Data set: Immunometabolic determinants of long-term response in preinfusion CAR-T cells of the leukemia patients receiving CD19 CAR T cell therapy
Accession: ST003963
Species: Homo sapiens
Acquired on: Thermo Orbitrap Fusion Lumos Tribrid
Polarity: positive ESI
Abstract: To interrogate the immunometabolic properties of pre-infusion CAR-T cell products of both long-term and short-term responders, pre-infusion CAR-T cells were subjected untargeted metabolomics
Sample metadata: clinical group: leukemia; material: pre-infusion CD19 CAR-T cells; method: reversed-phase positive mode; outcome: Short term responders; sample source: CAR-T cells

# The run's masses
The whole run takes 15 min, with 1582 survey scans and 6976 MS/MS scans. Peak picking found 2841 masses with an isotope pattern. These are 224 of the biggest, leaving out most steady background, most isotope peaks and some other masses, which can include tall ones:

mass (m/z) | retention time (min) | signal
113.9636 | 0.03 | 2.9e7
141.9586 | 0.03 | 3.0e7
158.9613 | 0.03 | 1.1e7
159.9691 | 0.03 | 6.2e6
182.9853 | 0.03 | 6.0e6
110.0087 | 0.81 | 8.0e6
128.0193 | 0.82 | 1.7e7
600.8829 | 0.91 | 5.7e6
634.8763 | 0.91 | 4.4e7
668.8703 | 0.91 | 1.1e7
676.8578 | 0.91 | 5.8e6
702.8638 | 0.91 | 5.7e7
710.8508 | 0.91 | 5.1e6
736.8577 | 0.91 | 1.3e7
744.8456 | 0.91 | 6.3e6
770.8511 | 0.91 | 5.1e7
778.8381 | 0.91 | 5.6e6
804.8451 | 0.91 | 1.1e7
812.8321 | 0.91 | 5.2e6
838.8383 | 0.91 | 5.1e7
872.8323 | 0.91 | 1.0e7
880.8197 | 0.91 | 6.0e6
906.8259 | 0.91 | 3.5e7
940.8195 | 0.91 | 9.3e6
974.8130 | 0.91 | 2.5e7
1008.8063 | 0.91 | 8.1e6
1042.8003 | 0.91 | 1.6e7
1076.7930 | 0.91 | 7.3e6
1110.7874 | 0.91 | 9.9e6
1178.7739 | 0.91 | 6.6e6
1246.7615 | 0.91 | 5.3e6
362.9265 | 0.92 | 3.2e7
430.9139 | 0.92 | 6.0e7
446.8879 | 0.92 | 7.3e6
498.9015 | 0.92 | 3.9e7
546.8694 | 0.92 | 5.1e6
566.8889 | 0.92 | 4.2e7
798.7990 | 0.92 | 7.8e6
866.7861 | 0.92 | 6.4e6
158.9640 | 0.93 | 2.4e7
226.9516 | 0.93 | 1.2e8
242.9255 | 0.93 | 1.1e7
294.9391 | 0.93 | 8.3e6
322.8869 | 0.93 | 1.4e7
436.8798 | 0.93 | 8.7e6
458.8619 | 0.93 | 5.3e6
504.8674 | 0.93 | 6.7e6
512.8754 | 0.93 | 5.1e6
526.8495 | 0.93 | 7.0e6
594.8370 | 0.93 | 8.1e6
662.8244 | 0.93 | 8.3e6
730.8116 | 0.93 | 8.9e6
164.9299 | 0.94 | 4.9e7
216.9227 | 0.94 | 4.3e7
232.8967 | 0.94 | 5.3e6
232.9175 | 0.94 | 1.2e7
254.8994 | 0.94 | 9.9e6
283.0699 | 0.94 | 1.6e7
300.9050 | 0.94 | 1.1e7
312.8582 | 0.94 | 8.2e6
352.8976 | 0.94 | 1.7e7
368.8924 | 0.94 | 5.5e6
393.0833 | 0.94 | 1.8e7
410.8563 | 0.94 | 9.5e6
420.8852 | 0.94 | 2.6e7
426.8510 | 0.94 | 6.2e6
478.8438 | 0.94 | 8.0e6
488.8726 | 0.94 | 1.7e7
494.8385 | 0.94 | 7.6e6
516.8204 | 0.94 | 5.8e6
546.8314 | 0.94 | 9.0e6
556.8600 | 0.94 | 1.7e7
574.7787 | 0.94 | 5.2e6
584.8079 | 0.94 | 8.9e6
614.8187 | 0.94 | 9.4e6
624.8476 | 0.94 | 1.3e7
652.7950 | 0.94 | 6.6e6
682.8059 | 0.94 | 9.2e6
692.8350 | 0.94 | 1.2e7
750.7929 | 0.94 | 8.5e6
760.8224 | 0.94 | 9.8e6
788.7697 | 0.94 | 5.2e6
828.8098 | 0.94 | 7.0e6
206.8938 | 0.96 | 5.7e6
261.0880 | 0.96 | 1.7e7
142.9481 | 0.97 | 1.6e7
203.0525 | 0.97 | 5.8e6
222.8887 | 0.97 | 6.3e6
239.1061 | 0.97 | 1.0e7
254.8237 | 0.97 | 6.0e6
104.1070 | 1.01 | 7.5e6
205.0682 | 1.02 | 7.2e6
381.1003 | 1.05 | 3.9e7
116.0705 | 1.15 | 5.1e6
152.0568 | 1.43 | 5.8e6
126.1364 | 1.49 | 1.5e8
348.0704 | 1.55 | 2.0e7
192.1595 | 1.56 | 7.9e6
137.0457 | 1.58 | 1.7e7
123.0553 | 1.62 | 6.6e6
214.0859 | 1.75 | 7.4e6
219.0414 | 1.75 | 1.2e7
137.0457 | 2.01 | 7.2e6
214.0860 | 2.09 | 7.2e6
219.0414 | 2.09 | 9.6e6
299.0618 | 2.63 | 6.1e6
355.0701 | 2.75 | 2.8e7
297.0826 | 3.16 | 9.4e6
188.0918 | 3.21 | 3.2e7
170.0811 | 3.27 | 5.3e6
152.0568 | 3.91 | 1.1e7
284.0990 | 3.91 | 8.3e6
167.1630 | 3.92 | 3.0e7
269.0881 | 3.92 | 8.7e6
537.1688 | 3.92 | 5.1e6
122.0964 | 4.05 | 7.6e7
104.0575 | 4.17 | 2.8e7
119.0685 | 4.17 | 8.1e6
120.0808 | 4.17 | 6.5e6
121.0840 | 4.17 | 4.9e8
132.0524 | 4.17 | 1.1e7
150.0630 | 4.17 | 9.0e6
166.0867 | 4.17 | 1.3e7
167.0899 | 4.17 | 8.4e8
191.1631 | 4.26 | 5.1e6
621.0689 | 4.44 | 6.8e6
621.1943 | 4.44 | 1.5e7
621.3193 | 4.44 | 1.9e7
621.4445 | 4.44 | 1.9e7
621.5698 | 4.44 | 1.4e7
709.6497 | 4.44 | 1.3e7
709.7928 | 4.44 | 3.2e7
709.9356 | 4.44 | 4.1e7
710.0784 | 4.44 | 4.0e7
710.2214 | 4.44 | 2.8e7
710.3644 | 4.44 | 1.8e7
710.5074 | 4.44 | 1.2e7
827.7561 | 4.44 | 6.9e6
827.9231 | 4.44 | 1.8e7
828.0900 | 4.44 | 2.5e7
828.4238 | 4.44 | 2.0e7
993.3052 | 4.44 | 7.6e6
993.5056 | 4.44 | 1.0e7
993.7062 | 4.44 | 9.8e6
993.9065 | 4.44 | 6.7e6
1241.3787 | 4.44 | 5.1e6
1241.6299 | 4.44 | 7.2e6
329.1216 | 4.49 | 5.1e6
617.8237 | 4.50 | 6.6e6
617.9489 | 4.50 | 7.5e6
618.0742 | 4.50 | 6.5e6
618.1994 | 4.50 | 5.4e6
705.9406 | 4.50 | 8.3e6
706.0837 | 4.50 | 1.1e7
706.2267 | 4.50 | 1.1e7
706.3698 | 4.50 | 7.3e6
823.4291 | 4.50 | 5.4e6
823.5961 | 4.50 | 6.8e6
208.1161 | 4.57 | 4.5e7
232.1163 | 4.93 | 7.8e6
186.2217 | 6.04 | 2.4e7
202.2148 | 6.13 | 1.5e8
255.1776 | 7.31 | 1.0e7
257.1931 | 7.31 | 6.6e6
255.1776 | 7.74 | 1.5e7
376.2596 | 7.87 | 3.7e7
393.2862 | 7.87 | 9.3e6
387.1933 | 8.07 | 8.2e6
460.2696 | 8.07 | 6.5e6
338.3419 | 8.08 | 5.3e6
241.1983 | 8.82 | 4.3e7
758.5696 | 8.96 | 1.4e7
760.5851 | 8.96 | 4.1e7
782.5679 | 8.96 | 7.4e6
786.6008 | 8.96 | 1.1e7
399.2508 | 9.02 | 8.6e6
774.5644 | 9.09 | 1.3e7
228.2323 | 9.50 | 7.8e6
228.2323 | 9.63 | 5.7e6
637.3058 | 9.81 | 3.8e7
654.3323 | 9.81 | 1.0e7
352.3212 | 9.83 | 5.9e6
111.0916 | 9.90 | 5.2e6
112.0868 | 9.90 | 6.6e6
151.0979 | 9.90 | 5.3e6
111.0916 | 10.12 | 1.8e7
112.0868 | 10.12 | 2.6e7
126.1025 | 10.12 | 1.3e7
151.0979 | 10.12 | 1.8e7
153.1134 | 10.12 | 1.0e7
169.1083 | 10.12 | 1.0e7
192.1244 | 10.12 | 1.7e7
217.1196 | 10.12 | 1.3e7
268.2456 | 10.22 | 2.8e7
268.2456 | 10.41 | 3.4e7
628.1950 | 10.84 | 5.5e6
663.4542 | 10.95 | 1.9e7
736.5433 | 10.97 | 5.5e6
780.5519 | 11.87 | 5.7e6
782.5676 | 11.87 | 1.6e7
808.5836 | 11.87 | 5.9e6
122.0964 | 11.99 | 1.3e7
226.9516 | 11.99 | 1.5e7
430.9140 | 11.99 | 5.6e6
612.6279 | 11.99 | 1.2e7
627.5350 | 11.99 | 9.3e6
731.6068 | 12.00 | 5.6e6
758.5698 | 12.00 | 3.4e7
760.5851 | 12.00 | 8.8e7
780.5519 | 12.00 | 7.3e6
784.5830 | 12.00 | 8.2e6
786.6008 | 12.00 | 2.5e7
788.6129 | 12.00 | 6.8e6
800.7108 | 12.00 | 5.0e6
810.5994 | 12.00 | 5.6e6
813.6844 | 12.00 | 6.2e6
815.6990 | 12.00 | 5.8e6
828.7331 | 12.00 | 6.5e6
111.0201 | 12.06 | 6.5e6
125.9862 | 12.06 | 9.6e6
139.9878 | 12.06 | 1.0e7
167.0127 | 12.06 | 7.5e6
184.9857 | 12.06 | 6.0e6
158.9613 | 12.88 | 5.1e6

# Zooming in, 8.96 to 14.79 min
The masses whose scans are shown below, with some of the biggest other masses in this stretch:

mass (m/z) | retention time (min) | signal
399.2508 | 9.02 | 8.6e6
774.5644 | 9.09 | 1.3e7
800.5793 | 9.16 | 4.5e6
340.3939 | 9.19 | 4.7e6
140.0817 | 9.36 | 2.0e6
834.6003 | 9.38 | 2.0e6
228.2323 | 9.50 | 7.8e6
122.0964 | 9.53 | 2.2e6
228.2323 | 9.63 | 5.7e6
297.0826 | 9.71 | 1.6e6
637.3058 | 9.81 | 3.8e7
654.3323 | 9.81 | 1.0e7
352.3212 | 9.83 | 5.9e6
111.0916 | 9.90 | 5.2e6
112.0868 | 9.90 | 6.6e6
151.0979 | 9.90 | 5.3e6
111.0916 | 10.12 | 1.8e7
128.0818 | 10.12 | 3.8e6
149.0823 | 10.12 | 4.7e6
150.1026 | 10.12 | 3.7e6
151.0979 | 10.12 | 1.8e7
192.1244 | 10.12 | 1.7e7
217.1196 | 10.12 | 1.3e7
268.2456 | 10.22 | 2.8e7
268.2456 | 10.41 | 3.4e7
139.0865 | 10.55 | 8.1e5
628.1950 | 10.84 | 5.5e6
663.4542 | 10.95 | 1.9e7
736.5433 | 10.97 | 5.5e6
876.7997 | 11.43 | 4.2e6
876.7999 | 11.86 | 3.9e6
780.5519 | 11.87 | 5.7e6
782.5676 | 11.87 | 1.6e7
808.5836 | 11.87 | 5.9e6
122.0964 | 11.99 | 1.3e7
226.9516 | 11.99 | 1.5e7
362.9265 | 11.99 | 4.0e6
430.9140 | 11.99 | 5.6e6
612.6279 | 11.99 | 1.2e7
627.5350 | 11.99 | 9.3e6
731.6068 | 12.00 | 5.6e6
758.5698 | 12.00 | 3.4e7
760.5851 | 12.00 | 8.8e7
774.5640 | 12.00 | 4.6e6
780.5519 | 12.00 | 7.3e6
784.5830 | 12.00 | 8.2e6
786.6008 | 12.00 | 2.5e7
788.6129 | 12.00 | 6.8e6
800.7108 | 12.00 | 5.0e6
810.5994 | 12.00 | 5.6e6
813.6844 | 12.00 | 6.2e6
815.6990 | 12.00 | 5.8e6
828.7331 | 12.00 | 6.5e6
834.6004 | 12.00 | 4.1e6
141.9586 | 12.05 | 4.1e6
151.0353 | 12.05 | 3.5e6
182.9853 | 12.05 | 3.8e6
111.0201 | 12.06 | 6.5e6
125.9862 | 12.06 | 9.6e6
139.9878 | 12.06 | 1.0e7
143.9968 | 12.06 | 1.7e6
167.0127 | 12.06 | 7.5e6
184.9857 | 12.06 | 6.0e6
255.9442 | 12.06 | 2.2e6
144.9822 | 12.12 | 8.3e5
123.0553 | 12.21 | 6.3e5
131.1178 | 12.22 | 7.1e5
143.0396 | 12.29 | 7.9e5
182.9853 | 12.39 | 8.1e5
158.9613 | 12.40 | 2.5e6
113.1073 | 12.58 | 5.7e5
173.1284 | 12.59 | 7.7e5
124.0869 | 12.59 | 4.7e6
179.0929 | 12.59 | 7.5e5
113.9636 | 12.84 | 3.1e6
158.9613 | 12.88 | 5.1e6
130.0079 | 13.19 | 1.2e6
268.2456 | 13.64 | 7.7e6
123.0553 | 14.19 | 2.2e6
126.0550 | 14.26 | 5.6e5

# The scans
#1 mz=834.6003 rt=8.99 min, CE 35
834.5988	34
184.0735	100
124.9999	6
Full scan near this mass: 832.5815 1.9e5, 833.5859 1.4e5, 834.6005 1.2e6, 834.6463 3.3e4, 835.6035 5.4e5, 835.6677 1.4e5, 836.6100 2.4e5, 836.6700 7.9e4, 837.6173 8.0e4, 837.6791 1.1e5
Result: Tentative composition C46H86NNaO8P+. (p = 0.86) Class: Glycerophospholipids. Another ion of the same compound would help confirm this.

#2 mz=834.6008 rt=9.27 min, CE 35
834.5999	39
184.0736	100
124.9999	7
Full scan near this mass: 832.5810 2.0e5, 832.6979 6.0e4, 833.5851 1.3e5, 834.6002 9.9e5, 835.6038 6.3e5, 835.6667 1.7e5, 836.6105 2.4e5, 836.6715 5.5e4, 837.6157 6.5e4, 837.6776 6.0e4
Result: PC 40:6, C48H84NO8P, [M+H]+; phosphatidylcholine by its class-specific fragments. Only the total of carbons and double bonds is known.
Peak formulas, by exact mass:
  m/z 124.9999 C2H6O4P+
  m/z 184.0736 C5H15NO4P+
  m/z 834.5999 precursor

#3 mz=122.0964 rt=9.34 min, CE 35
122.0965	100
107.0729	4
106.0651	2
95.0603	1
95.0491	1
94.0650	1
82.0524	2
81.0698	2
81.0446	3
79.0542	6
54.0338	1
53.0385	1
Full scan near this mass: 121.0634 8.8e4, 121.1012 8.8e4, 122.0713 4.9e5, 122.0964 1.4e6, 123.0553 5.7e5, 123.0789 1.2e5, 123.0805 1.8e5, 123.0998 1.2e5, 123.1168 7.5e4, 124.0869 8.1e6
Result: Ion C8H12N+, likely [M+H]+ of C8H11N; structure open. (p = 1.00). Class: Pyridines and derivatives.
Chance of each structure for C8H11N [M+H]+:
  2,4,6-Trimethylpyridine, Cc1cc(C)nc(C)c1: 0.46
  2,3,6-trimethylpyridine, Cc1ccc(C)c(C)n1: 0.06
  something else: 0.48
Peak formulas, by exact mass:
  m/z 53.0385 C4H5+
  m/z 54.0338 C3H4N+
  m/z 79.0542 C6H7+
  m/z 81.0698 C6H9+
  m/z 94.0650 C6H8N+
  m/z 106.0651 C7H8N+
  m/z 107.0729 C7H9N+•
  m/z 122.0965 precursor

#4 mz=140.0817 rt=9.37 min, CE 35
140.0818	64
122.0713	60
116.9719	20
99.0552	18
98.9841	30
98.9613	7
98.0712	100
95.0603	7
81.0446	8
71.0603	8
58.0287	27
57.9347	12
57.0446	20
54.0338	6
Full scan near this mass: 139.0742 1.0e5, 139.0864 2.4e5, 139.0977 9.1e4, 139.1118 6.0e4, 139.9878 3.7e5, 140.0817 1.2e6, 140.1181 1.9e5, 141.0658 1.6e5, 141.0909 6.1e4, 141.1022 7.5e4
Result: Ion C6H10N3O+, likely [M+H]+ of C6H9N3O; structure open. (p = 0.97). Class: Organonitrogen compounds.
Chance of each structure:
  N-(3-methyl-1H-imidazol-3-ium-5-yl)acetamide, CC(=O)Nc1c[n+](C)c[nH]1 as [M+H]+: 0.06
  N-(1-methylpyrazol-4-yl)acetamide, CC(=O)Nc1cnn(C)c1 as [M+H]+: 0.06
  something else: 0.88
Peak formulas, by exact mass:
  m/z 54.0338 C3H4N+
  m/z 57.0446 C2H5N2+
  m/z 58.0287 C2H4NO+
  m/z 71.0603 C3H7N2+
  m/z 81.0446 C4H5N2+
  m/z 95.0603 C5H7N2+
  m/z 98.0712 C4H8N3+
  m/z 99.0552 C4H7N2O+
  m/z 122.0713 C6H8N3+
  m/z 140.0818 precursor

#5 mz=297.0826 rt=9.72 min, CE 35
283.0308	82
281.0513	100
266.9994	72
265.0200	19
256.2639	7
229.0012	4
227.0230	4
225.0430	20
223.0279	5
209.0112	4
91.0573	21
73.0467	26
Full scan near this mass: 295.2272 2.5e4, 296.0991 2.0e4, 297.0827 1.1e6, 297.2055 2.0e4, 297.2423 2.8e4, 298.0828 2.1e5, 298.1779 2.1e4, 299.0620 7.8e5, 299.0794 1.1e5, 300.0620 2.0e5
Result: Probably not a sample metabolite as such: iron adduct ion, FeC10H25O4S+. (p = 0.68)

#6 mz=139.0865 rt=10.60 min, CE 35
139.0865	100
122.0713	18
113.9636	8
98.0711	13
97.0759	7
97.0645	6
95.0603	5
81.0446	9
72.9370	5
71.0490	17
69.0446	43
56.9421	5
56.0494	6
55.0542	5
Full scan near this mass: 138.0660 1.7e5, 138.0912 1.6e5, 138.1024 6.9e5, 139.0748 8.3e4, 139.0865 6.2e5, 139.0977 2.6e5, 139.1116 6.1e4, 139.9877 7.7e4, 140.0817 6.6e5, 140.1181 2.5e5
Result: Tentative composition C7H11N2O+. (p = 0.86) The spectrum may be mixed.
Peak formulas, by exact mass:
  m/z 55.0542 C4H7+
  m/z 56.0494 C3H6N+
  m/z 69.0446 C3H5N2+
  m/z 71.0490 C4H7O+
  m/z 81.0446 C4H5N2+
  m/z 95.0603 C5H7N2+
  m/z 97.0645 C6H9O+
  m/z 97.0759 C5H9N2+
  m/z 139.0865 precursor

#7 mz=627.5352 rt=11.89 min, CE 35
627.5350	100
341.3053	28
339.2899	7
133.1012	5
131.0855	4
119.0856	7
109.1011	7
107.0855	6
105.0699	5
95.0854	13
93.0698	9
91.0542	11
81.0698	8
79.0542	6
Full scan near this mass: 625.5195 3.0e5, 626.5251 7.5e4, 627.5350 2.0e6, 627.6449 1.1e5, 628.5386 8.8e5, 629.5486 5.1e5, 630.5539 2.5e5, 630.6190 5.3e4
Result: Tentative composition C41H71O4+. (p = 0.52).
Peak formulas, by exact mass:
  m/z 79.0542 C6H7+
  m/z 81.0698 C6H9+
  m/z 91.0542 C7H7+
  m/z 93.0698 C7H9+
  m/z 95.0854 C7H11+
  m/z 105.0699 C8H9+
  m/z 107.0855 C8H11+
  m/z 109.1011 C8H13+
  m/z 119.0856 C9H11+
  m/z 131.0855 C10H11+
  m/z 133.1012 C10H13+
  m/z 339.2899 C21H39O3+
  m/z 341.3053 C21H41O3+
  m/z 627.5350 precursor

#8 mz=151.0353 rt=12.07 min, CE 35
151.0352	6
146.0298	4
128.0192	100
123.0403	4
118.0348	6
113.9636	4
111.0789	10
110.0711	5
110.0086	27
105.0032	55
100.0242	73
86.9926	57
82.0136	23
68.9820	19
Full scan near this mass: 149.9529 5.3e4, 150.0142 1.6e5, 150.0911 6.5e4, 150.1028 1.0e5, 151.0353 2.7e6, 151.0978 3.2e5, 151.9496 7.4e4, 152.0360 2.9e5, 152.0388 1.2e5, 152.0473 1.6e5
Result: Probably not a sample metabolite as such: magnesium adduct ion, MgC5H7N2O2+. (p = 0.79)

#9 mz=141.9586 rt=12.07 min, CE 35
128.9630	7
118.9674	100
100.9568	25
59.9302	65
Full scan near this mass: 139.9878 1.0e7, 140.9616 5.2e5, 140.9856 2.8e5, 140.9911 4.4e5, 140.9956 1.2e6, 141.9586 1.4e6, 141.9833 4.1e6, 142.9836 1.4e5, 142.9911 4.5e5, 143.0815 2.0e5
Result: Reads as inorganic or metal-containing ion. (p = 0.80) The spectrum may be mixed.

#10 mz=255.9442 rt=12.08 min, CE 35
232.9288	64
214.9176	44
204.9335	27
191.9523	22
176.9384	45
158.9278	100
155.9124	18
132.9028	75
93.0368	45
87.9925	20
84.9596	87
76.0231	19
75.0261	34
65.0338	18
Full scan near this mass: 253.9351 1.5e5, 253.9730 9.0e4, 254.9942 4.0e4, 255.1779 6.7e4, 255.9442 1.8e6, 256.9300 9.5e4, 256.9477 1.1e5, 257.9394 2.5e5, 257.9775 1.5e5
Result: Reads as inorganic or metal-containing ion. (p = 0.80)

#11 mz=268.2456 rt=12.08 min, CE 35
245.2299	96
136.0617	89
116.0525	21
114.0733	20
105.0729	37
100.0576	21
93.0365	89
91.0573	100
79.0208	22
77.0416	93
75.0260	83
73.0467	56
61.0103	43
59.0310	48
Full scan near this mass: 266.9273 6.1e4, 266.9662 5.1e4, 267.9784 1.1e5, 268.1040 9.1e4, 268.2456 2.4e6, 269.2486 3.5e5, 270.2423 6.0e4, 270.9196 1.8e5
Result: No formula scored well. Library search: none.

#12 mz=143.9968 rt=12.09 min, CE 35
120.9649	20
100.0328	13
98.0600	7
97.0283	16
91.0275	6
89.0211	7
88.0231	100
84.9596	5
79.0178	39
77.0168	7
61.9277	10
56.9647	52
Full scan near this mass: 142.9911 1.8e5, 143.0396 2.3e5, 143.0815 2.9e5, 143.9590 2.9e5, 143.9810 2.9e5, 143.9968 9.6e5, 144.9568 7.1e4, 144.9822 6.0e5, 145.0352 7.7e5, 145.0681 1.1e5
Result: Small ions: 97.0283 C5H5O2+, 79.0178 C5H3O+. No formula scored well. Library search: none.

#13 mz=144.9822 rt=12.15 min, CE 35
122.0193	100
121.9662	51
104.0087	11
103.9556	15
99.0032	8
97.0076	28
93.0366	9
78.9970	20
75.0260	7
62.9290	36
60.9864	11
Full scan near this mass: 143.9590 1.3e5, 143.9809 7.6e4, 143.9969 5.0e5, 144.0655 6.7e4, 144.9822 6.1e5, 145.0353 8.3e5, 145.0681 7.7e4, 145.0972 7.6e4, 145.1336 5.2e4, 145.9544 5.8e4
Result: Reads as inorganic or metal-containing ion. This scan alone may not settle the call. (p = 0.78) The spectrum may be mixed.

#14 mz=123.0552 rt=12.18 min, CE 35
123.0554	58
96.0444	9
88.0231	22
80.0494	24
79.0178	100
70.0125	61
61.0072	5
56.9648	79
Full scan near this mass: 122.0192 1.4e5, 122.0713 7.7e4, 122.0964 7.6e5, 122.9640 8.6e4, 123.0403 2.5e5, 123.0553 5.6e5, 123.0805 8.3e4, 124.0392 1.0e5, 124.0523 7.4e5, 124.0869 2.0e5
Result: Likely Nicotinamide, NC(=O)c1cccnc1 (C6H6N2O, [M+H]+).

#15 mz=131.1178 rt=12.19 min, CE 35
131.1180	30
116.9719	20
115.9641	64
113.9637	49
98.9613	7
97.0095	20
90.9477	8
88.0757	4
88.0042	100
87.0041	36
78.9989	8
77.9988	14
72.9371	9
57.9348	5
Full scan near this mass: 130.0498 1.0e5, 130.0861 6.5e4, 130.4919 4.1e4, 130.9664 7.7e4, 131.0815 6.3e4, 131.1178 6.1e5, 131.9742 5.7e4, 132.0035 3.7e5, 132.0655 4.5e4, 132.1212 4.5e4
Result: Tentative composition C6H15N2O+. May be an in-source fragment. Some main peaks are unassigned, so the spectrum may be mixed.

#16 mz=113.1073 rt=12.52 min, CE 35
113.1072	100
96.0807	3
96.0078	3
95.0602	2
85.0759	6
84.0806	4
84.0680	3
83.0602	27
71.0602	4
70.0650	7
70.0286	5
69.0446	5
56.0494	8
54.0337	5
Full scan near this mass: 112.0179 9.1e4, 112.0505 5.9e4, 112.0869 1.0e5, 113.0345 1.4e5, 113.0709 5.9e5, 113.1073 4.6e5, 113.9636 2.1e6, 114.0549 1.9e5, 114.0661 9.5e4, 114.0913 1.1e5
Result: Tentatively 1,4-Diazabicyclo[2.2.2]octane, C1CN2CCN1CC2 or a related isomer (C6H12N2, [M+H]+). (p = 0.55) The spectrum may be mixed.
Chance of each structure for C6H12N2 [M+H]+:
  1,4-Diazabicyclo[2.2.2]octane, C1CN2CCN1CC2: 0.18
  something else: 0.82
Peak formulas, by exact mass:
  m/z 54.0337 C3H4N+
  m/z 56.0494 C3H6N+
  m/z 69.0446 C3H5N2+
  m/z 70.0650 C4H8N+
  m/z 71.0602 C3H7N2+
  m/z 83.0602 C4H7N2+
  m/z 84.0806 C5H10N+
  m/z 85.0759 C4H9N2+
  m/z 96.0807 C6H10N+
  m/z 113.1072 precursor

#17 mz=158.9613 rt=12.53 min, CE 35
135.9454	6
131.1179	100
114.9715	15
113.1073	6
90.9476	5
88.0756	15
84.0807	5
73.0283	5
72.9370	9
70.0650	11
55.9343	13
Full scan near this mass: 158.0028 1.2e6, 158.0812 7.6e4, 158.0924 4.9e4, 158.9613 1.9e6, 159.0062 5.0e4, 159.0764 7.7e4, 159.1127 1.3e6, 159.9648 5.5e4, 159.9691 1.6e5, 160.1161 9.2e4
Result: Reads as salt cluster ion. (p = 0.97)

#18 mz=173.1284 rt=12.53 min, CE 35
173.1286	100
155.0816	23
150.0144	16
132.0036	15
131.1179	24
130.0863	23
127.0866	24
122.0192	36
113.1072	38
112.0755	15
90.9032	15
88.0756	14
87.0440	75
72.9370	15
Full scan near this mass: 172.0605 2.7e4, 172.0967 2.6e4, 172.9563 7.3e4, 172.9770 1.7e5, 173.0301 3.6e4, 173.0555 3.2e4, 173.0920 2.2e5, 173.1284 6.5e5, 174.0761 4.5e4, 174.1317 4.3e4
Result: Ion C8H17N2O2+, likely [M+H]+ of C8H16N2O2; structure open. (p = 0.82).
Chance of each structure for C8H16N2O2 [M+H]+:
  2-piperazin-1-ylethyl acetate, CC(=O)OCCN1CCNCC1: 0.12
  1-[4-(2-hydroxyethyl)piperazin-1-yl]ethanone, CC(=O)N1CCN(CCO)CC1: 0.06
  something else: 0.82
Peak formulas, by exact mass:
  m/z 87.0440 C4H7O2+
  m/z 88.0756 C4H10NO+
  m/z 112.0755 C6H10NO+
  m/z 113.1072 C6H13N2+
  m/z 127.0866 C6H11N2O+
  m/z 130.0863 C6H12NO2+
  m/z 131.1179 C6H15N2O+
  m/z 173.1286 precursor

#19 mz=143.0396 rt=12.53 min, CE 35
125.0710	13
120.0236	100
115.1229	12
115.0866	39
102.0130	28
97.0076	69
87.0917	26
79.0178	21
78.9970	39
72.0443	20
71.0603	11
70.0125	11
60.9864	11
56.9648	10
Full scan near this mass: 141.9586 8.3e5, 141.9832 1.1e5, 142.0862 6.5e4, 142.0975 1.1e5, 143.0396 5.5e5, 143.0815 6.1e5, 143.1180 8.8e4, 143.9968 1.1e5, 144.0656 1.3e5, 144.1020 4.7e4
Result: Small ions: 72.0443 C3H6NO+. No formula scored well. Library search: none. The spectrum may be mixed.

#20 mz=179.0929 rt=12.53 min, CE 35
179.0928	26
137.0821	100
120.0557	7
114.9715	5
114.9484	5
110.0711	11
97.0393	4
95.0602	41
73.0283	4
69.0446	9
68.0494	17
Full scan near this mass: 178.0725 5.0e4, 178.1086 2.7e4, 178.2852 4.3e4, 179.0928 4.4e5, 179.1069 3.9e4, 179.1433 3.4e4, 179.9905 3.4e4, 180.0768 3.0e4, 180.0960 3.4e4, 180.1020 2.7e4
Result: Ion C8H11N4O+, likely [M+H]+ of C8H10N4O; structure open. (p = 0.88).
Peak formulas, by exact mass:
  m/z 68.0494 C4H6N+
  m/z 69.0446 C3H5N2+
  m/z 95.0602 C5H7N2+
  m/z 97.0393 C4H5N2O+
  m/z 110.0711 C5H8N3+
  m/z 120.0557 C6H6N3+
  m/z 137.0821 C6H9N4+
  m/z 179.0928 precursor

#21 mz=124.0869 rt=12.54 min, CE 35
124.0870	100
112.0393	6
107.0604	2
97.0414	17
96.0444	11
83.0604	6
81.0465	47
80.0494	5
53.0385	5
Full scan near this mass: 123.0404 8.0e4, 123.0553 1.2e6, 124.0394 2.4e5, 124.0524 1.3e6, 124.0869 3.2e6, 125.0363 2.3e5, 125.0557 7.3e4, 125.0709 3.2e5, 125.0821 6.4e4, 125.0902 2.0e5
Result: Ion C6H10N3+, likely [M+H]+ of C6H9N3; structure open.

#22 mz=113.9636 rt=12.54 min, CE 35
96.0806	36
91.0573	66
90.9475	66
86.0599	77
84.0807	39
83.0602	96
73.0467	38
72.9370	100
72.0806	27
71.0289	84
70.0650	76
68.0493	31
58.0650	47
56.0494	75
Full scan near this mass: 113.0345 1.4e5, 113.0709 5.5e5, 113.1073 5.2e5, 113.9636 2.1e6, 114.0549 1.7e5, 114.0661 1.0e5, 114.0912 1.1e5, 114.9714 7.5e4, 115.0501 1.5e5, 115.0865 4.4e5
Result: Probably not a sample metabolite as such: iron adduct ion, FeC2H4NO+. This scan alone may not settle the call. (p = 0.93)

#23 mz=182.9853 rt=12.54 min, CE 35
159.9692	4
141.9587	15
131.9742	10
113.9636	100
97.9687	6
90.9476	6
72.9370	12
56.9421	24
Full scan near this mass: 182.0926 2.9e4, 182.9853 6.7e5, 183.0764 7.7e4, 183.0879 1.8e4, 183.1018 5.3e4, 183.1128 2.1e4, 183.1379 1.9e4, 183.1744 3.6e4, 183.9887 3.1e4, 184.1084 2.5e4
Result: Reads as inorganic or metal-containing ion. (p = 0.80)

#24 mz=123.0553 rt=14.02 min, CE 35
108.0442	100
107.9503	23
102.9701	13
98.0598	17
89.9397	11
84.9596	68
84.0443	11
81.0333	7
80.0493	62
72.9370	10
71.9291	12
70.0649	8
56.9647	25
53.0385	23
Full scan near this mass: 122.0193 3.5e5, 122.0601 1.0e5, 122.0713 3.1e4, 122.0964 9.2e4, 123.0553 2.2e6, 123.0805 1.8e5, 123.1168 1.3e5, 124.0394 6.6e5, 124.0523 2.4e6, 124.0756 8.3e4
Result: Tentative composition C6H7N2O+.

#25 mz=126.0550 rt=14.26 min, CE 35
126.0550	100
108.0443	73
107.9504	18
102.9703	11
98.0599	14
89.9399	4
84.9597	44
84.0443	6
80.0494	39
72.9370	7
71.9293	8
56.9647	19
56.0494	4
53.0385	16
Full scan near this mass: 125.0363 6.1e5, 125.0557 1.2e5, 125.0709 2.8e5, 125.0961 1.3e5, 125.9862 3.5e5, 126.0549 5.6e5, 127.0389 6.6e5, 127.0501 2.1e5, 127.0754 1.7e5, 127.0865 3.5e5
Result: Ion C6H8NO2+, likely [M+H]+ of C6H7NO2; structure open. (p = 0.70) The spectrum may be mixed.
Chance of each structure for C6H7NO2 [M+H]+:
  4-Aminocatechol, Nc1ccc(O)c(O)c1: 0.15
  4-iminocyclohexa-1,5-diene-1,3-diol, N=C1C=CC(O)=CC1O: 0.04
  3-aminobenzene-1,2-diol, Nc1cccc(O)c1O: 0.03
  something else: 0.78
Peak formulas, by exact mass:
  m/z 53.0385 C4H5+
  m/z 56.0494 C3H6N+
  m/z 80.0494 C5H6N+
  m/z 84.0443 C4H6NO+
  m/z 98.0599 C5H8NO+
  m/z 108.0443 C6H6NO+
  m/z 126.0550 precursor

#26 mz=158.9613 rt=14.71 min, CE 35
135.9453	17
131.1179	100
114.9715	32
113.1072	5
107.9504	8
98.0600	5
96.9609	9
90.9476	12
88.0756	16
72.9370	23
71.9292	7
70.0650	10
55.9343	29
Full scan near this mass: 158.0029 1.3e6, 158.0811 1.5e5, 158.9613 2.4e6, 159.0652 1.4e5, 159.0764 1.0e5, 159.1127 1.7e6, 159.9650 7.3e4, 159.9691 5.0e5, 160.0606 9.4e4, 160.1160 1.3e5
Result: Reads as salt cluster ion. (p = 0.97)

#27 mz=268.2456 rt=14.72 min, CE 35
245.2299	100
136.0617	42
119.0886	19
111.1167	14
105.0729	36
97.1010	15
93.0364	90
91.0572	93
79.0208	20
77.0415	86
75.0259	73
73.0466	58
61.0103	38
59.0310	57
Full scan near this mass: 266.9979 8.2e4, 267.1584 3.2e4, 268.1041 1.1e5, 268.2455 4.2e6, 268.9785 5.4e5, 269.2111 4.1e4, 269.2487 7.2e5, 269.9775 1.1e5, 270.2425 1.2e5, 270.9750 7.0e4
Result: No formula scored well. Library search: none.

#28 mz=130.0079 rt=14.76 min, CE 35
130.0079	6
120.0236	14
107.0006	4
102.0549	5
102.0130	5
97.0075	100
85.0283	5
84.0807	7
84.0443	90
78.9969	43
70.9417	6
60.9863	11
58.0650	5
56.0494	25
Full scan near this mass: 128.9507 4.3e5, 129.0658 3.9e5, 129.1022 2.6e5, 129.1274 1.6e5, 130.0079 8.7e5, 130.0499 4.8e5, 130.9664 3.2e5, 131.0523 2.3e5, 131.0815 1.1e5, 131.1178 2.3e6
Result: Small ions: 85.0283 C4H5O2+. No formula scored well. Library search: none.

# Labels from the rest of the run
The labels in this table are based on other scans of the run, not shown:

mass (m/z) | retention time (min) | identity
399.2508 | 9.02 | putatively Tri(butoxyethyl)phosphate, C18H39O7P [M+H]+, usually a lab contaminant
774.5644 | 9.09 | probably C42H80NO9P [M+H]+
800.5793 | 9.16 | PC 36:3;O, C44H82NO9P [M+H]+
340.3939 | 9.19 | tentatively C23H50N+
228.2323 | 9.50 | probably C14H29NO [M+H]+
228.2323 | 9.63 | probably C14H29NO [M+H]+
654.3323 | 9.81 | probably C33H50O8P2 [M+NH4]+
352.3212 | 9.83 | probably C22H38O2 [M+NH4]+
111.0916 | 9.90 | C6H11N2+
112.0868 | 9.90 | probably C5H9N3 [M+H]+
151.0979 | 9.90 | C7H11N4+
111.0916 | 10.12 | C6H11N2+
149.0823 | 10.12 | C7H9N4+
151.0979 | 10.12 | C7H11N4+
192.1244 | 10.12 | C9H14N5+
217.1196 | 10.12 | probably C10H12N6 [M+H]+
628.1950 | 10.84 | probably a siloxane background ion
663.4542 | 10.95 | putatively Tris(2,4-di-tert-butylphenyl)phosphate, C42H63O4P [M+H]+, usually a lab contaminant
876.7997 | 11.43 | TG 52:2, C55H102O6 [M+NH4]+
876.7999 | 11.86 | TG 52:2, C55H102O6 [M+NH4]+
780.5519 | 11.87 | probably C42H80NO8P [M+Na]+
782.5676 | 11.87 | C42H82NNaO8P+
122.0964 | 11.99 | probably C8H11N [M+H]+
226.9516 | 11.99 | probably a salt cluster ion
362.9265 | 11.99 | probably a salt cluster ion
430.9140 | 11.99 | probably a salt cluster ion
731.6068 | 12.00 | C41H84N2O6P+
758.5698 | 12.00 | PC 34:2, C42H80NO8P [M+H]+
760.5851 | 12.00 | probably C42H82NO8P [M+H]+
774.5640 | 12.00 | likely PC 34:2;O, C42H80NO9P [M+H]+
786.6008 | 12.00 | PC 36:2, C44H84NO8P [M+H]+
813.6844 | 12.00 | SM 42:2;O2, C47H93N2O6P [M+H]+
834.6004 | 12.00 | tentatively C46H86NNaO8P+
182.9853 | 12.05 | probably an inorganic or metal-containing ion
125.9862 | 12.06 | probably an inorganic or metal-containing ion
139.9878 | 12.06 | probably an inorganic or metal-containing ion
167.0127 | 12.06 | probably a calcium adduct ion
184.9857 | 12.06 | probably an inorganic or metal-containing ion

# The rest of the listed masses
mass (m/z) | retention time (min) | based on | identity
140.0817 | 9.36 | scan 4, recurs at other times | probably C6H9N3O [M+H]+ (perhaps background, or a peak's tail)
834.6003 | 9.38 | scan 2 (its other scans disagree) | PC 40:6, C48H84NO8P [M+H]+
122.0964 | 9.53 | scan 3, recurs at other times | probably C8H11N [M+H]+ (perhaps background, or a peak's tail)
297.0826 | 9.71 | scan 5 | probably an iron adduct ion
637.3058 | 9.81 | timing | probably [M+H]+ of the molecule that gives 654.3323 (C33H50O8P2)
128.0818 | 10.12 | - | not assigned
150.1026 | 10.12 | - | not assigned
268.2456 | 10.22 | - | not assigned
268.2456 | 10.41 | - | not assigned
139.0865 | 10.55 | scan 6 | tentatively C7H11N2O+ (the spectrum may be mixed)
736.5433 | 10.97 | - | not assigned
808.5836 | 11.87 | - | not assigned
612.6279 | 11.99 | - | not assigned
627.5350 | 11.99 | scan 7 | tentatively C41H71O4+
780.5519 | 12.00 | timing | probably [M+Na]+ of the molecule that gives 758.5698 (PC 34:2)
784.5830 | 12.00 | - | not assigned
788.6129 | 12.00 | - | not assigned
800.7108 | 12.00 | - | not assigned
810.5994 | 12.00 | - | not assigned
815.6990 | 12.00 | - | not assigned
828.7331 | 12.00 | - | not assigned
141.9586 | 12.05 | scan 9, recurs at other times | probably an inorganic or metal-containing ion (perhaps background, or a peak's tail)
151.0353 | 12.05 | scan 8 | probably a magnesium adduct ion
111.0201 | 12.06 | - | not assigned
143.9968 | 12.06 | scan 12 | not assigned
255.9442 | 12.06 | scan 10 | probably an inorganic or metal-containing ion
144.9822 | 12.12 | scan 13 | probably an inorganic or metal-containing ion
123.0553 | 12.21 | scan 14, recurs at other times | likely Nicotinamide, C6H6N2O [M+H]+ (perhaps background, or a peak's tail)
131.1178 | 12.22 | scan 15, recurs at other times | tentatively C6H15N2O+ (the spectrum may be mixed) (perhaps background, or a peak's tail)
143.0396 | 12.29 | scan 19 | not assigned
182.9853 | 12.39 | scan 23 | probably an inorganic or metal-containing ion
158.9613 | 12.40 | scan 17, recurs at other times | probably a salt cluster ion (perhaps background, or a peak's tail)
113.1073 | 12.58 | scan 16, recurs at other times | tentatively 1,4-Diazabicyclo[2.2.2]octane or an isomer, C6H12N2 [M+H]+ (the spectrum may be mixed), usually a lab contaminant (perhaps background, or a peak's tail)
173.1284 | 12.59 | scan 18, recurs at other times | probably C8H16N2O2 [M+H]+ (perhaps background, or a peak's tail)
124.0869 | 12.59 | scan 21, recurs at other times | probably C6H9N3 [M+H]+ (perhaps background, or a peak's tail)
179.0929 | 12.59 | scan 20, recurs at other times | probably C8H10N4O [M+H]+ (perhaps background, or a peak's tail)
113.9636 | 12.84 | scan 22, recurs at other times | probably an iron adduct ion (perhaps background, or a peak's tail)
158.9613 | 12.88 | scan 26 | probably a salt cluster ion
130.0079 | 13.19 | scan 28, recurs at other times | not assigned (perhaps background, or a peak's tail)
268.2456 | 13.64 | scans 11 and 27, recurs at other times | not assigned (perhaps background, or a peak's tail)
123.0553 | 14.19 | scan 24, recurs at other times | tentatively C6H7N2O+ (perhaps background, or a peak's tail)
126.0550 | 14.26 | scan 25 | probably C6H7NO2 [M+H]+ (the spectrum may be mixed)

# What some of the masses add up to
- At 9.81 min, 2 masses probably come from one molecule, C33H50O8P2: 654.3323 [M+NH4]+ and 637.3058 [M+H]+.
- At 12.00 min, 2 masses probably come from one molecule, PC 34:2 (C42H80NO8P): 758.5698 [M+H]+ and 780.5519 [M+Na]+.